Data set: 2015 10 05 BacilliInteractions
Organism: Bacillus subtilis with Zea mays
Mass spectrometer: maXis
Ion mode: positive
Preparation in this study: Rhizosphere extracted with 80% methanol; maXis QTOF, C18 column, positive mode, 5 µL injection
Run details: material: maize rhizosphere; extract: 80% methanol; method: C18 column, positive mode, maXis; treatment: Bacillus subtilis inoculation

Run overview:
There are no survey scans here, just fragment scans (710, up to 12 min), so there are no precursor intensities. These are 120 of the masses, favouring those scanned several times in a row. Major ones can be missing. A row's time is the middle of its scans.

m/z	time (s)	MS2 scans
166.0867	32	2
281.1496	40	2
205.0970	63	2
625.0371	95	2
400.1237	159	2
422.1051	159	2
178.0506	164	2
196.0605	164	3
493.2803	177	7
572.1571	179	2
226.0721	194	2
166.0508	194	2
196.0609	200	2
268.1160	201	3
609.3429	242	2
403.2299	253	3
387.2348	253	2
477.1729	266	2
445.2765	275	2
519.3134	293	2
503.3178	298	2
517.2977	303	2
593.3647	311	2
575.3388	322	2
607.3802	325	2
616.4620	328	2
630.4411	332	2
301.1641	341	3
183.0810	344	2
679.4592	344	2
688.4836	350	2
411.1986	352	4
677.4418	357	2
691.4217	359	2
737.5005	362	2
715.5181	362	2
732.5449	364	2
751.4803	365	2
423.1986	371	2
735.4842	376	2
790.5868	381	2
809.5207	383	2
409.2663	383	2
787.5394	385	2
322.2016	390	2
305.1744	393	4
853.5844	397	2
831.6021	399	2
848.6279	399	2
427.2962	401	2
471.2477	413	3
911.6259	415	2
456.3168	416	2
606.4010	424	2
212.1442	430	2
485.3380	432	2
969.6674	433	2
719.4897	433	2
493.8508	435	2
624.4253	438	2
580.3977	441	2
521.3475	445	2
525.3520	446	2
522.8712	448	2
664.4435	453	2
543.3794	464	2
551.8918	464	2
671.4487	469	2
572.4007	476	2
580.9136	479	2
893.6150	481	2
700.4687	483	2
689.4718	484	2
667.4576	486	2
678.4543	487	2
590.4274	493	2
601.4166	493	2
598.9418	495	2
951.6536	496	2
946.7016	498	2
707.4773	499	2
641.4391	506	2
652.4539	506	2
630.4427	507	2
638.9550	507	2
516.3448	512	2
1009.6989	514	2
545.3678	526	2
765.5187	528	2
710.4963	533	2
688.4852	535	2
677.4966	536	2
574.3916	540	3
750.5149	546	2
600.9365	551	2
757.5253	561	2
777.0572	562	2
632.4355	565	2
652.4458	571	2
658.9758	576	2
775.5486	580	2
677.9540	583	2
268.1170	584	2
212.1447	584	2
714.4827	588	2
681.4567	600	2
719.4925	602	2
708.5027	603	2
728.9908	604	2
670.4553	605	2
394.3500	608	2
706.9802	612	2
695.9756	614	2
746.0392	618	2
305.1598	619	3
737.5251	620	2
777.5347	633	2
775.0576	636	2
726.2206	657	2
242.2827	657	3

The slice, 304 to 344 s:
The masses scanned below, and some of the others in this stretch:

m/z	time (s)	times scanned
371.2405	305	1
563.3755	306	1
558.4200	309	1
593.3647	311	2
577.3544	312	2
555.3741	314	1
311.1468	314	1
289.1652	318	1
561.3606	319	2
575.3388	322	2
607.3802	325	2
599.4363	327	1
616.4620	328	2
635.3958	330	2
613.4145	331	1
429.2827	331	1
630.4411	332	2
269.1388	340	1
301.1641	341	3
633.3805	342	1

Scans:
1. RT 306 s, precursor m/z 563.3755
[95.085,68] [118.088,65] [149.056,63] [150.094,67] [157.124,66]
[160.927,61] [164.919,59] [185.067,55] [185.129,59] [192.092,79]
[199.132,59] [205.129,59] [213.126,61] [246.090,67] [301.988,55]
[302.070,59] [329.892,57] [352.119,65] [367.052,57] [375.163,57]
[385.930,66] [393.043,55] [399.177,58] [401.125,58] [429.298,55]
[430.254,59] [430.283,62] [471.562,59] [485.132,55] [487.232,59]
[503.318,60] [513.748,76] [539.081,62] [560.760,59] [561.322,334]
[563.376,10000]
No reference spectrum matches. No formula scored well. Fragments with one fitting formula: 157.124 C9H17O2+, 118.088 C5H12NO2+.

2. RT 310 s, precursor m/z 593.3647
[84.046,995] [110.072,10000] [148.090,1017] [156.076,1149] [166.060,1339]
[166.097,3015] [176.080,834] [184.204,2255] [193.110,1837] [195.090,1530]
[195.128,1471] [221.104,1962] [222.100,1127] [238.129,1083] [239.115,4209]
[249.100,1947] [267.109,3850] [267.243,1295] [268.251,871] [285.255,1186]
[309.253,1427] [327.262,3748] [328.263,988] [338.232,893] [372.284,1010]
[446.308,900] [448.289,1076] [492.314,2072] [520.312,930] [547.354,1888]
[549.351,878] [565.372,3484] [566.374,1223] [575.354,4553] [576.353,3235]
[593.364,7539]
Best ion formula, uncertain: C29H49N6O7+.
Annotated peaks: 110.072 C5H8N3+; 156.076 C6H10N3O2+; 166.097 C8H12N3O+; 249.100 C11H13N4O3+; 267.109 C11H15N4O4+; 267.243 C16H31N2O+; 268.251 C14H30N5+; 285.255 C16H33N2O2+; 309.253 C18H33N2O2+; 327.262 C18H35N2O3+; 372.284 C19H38N3O4+; 520.312 C26H42N5O6+ loss of C3H7NO; 565.372 C28H49N6O6+ loss of CO; 575.354 C29H47N6O6+ loss of H2O; 593.364 C29H49N6O7+ (precursor)

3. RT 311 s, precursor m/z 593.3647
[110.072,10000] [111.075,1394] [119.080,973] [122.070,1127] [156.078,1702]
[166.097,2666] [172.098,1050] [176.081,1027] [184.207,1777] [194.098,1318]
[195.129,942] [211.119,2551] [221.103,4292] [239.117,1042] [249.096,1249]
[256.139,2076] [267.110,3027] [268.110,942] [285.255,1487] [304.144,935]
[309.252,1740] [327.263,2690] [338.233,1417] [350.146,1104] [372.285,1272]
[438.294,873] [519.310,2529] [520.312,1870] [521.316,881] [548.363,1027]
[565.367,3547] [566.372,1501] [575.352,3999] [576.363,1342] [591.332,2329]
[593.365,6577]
Best ion formula, uncertain: C29H49N6O7+.
Annotated peaks: 110.072 C5H8N3+; 122.070 C6H8N3+; 166.097 C8H12N3O+; 172.098 C8H14NO3+; 184.207 C12H26N+; 194.098 C14H12N+; 256.139 C9H22NO7+; 267.110 C11H15N4O4+; 285.255 C16H33N2O2+; 304.144 C19H18N3O+; 327.263 C18H35N2O3+; 350.146 C15H20N5O5+; 372.285 C19H38N3O4+; 520.312 C26H42N5O6+ loss of C3H7NO; 565.367 C28H49N6O6+ loss of CO; 575.352 C29H47N6O6+ loss of H2O; 593.365 C29H49N6O7+ (precursor)

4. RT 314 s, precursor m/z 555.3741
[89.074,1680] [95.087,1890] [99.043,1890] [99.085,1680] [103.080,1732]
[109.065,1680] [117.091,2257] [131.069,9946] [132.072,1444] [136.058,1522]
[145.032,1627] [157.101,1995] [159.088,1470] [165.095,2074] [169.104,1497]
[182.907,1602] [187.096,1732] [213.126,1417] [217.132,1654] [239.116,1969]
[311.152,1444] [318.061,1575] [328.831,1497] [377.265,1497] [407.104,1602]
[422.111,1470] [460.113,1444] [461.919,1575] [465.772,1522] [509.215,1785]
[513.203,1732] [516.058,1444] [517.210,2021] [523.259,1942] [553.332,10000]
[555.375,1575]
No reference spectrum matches. No formula scored well. Fragments with one fitting formula: 157.101 C12H13+, 95.087 C7H11+.

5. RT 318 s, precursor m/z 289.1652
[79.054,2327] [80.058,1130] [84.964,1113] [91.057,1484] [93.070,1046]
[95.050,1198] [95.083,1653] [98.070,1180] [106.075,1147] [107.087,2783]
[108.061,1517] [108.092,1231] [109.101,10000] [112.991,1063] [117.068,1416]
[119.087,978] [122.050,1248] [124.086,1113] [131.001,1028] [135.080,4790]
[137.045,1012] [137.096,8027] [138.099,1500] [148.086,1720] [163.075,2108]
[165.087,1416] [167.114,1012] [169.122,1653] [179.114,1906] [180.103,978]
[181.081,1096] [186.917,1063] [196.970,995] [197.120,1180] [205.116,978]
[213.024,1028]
Best ion formula, uncertain: C14H25O6+. This spectrum alone may not be enough to confirm it.
Annotated peaks: 79.054 C6H7+; 93.070 C7H9+ loss of C7H16O6; 95.050 C6H7O+ loss of C8H18O5; 107.087 C8H11+ loss of C6H14O6; 109.101 C8H13+ loss of C6H12O6; 135.080 C9H11O+; 137.045 C4H9O5+ loss of C10H16O; 137.096 C9H13O+ loss of C5H12O5; 169.122 C10H17O2+ loss of C4H8O4

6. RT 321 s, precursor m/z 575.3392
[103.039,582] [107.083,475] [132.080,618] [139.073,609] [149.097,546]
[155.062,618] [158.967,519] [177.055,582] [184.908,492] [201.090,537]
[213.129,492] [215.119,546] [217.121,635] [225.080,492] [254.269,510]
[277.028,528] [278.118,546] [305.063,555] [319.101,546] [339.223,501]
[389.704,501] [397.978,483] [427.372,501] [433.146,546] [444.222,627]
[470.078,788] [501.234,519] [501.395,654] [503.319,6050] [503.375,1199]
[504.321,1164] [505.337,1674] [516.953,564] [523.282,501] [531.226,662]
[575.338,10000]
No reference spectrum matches. No formula scored well. Fragments with one fitting formula: 149.097 C10H13O+, 103.039 C4H7O3+.

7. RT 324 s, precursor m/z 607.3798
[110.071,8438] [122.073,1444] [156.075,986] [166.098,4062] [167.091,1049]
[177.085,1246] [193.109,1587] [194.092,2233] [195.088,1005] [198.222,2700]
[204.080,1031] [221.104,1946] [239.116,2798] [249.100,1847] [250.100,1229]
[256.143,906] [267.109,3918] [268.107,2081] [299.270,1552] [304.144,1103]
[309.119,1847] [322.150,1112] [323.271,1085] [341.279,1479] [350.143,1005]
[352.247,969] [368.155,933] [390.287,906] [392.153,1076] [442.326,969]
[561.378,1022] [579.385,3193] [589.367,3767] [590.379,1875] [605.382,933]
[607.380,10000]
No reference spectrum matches. No formula scored well. Precursor loses H2O to 589.367, CO to 579.385, CH2O2 to 561.378.

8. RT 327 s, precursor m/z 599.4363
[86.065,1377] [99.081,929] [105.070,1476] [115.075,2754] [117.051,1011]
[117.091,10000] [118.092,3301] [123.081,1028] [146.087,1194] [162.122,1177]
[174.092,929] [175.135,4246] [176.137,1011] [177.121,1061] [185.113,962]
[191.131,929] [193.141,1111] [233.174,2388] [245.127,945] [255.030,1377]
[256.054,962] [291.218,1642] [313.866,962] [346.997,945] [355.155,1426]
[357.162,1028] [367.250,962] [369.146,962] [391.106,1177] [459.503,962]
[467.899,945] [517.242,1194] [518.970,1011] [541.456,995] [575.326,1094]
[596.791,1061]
Likely PPG (10), CC(O)COC(C)COC(C)COC(C)COC(C)COC(C)COC(C)COC(C)COC(C)COC(C)CO or a close isomer (C30H62O11, [M+H]+). Some main peaks are unassigned, so the spectrum may be mixed.

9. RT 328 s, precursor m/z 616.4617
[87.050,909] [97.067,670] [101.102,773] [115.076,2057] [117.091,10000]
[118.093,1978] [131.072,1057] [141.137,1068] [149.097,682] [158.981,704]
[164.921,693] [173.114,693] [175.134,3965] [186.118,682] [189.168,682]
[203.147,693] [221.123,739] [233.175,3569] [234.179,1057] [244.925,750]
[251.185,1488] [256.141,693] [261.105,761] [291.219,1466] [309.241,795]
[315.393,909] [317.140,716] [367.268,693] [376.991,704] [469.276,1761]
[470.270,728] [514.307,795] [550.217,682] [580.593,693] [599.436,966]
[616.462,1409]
Elutes with scan 8, and together they fit one molecule, C30H62O11, as [M+H]+ there and [M+NH4]+ here. Tentatively PPG (10), CC(O)COC(C)COC(C)COC(C)COC(C)COC(C)COC(C)COC(C)COC(C)COC(C)CO or a related isomer (C30H62O11, [M+NH4]+). Likely class: Organooxygen compounds.
Candidates for C30H62O11 [M+NH4]+, with the chance of each: PPG (10), CC(O)COC(C)COC(C)COC(C)COC(C)COC(C)COC(C)COC(C)COC(C)COC(C)CO: 22%; none of these: 78%
Annotated peaks: 115.076 C6H11O2+; 117.091 C6H13O2+; 131.072 C6H11O3+; 149.097 C10H13O+; 175.134 C9H19O3+; 233.175 C12H25O4+; 251.185 C12H27O5+; 256.141 C9H22NO7+; 309.241 C19H33O3+; 367.268 C18H39O7+; 599.436 C30H63O11+ loss of NH3; 616.462 C30H66NO11+ (precursor)

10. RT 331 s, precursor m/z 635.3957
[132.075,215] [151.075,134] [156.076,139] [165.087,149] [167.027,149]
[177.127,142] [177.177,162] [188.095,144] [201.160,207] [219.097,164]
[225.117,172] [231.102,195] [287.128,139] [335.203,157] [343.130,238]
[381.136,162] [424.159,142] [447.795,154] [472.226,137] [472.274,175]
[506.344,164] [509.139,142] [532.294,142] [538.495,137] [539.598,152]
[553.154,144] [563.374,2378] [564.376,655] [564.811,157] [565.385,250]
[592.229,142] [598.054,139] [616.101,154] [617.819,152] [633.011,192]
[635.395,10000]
Best ion formula, uncertain: C30H60NaO12+. Another ion of the same compound would help confirm this.
Annotated peaks: 151.075 C9H11O2+; 231.102 C14H15O3+; 287.128 C17H19O4+; 335.203 C23H27O2+; 381.136 C13H26NaO11+; 563.374 C27H56NaO10+ loss of C3H4O2; 635.395 C30H60NaO12+ (precursor)

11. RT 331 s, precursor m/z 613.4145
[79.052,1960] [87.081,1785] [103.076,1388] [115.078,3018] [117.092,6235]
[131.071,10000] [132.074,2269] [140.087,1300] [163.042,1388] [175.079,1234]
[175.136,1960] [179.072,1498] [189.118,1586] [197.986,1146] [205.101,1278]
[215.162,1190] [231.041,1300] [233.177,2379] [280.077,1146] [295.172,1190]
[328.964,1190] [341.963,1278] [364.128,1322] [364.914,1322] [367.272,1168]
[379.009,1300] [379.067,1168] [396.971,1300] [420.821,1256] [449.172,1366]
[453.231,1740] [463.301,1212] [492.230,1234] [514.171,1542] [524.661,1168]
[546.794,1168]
Best ion formula, uncertain: C30H61O12+. Some main peaks are unassigned, so the spectrum may be mixed.

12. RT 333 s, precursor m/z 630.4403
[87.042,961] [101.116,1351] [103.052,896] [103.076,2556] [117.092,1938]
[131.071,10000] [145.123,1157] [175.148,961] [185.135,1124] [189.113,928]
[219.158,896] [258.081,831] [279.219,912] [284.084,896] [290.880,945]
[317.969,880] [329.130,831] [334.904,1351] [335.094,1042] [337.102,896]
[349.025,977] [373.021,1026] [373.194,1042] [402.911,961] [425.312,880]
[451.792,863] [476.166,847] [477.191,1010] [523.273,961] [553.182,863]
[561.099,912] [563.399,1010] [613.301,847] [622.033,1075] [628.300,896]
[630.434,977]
Best ion formula, uncertain: C30H64NO12+. Another ion of the same compound would help confirm this.
Annotated peaks: 103.076 C5H11O2+; 117.092 C6H13O2+; 131.071 C6H11O3+; 145.123 C8H17O2+; 175.148 C13H19+; 189.113 C9H17O4+; 219.158 C11H23O4+; 258.081 C7H16NO9+; 425.312 C21H45O8+

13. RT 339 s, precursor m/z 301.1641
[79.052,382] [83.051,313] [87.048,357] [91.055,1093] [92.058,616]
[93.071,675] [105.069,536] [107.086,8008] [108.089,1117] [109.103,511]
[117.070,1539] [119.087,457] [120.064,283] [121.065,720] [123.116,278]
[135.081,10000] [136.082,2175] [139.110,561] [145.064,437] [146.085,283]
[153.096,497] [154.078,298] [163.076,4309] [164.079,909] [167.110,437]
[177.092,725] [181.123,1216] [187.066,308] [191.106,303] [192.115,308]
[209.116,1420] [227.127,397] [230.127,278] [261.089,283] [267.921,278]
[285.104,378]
Likely formula C15H24O6 ([M+H]+, ion C15H25O6+).
Annotated peaks: 91.055 C7H7+; 93.071 C7H9+; 105.069 C8H9+ loss of C7H16O6; 107.086 C8H11+ loss of C7H14O6; 117.070 C9H9+; 121.065 C8H9O+ loss of C7H16O5; 135.081 C9H11O+ loss of C6H14O5; 145.064 C10H9O+; 163.076 C10H11O2+; 181.123 C11H17O2+ loss of C4H8O4; 209.116 C12H17O3+ loss of C3H8O3

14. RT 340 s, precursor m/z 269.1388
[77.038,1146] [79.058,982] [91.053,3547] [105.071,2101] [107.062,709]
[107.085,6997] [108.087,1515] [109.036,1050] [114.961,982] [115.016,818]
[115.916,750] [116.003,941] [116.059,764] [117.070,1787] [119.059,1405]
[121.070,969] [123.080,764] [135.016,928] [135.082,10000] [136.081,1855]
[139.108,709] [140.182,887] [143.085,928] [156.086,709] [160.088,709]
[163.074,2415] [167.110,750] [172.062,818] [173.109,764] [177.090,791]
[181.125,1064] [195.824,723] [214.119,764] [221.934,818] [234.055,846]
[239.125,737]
Best ion formula, uncertain: C14H21O5+.

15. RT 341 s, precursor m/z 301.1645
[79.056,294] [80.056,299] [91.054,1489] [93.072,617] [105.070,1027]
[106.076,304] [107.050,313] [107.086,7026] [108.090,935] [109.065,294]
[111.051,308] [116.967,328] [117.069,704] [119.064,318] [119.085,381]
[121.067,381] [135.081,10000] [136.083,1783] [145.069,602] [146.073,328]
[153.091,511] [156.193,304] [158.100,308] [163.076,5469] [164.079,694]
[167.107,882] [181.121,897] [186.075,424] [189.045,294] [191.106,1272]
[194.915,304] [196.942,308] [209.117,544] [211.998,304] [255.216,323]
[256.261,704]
Likely formula C15H24O6 ([M+H]+, ion C15H25O6+).
Annotated peaks: 91.054 C7H7+; 105.070 C8H9+ loss of C7H16O6; 107.086 C8H11+ loss of C7H14O6; 117.069 C9H9+; 135.081 C9H11O+ loss of C6H14O5; 153.091 C9H13O2+ loss of C6H12O4; 163.076 C10H11O2+; 167.107 C10H15O2+ loss of C5H10O4; 191.106 C12H15O2+; 209.117 C12H17O3+ loss of C3H8O3

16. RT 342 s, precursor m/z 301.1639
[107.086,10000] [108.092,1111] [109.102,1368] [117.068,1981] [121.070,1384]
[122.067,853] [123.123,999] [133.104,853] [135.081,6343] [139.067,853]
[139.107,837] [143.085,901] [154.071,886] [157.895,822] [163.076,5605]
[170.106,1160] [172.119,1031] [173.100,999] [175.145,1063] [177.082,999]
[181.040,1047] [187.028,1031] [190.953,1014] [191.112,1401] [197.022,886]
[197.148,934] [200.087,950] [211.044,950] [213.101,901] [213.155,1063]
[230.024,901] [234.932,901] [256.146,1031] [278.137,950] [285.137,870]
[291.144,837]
Likely formula C15H24O6 ([M+H]+, ion C15H25O6+). A better scan would help confirm this.
Annotated peaks: 107.086 C8H11+ loss of C7H14O6; 109.102 C8H13+ loss of C7H12O6; 135.081 C9H11O+ loss of C6H14O5; 143.085 C11H11+; 163.076 C10H11O2+

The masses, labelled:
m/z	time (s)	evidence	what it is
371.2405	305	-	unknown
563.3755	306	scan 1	unknown
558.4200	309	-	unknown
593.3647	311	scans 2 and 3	tentatively C29H49N6O7+
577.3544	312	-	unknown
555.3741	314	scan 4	unknown
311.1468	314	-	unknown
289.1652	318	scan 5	tentatively C14H25O6+
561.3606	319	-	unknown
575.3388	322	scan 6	unknown
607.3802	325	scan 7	unknown
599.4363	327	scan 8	likely PPG (10) or an isomer, C30H62O11 [M+H]+ (the spectrum may be mixed), usually a lab contaminant
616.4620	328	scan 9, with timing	probably [M+NH4]+ of the molecule that gives 599.4363 (likely PPG (10) or an isomer), usually a lab contaminant
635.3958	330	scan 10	tentatively C30H60NaO12+
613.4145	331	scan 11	tentatively C30H61O12+ (the spectrum may be mixed)
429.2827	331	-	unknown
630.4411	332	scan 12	tentatively C30H64NO12+
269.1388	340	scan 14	tentatively C14H21O5+
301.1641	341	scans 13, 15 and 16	probably C15H24O6 [M+H]+
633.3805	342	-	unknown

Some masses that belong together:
- At 327 s, 2 masses probably come from one molecule, likely PPG (10) or an isomer (C30H62O11), usually a lab contaminant: 599.4363 [M+H]+ and 616.4620 [M+NH4]+.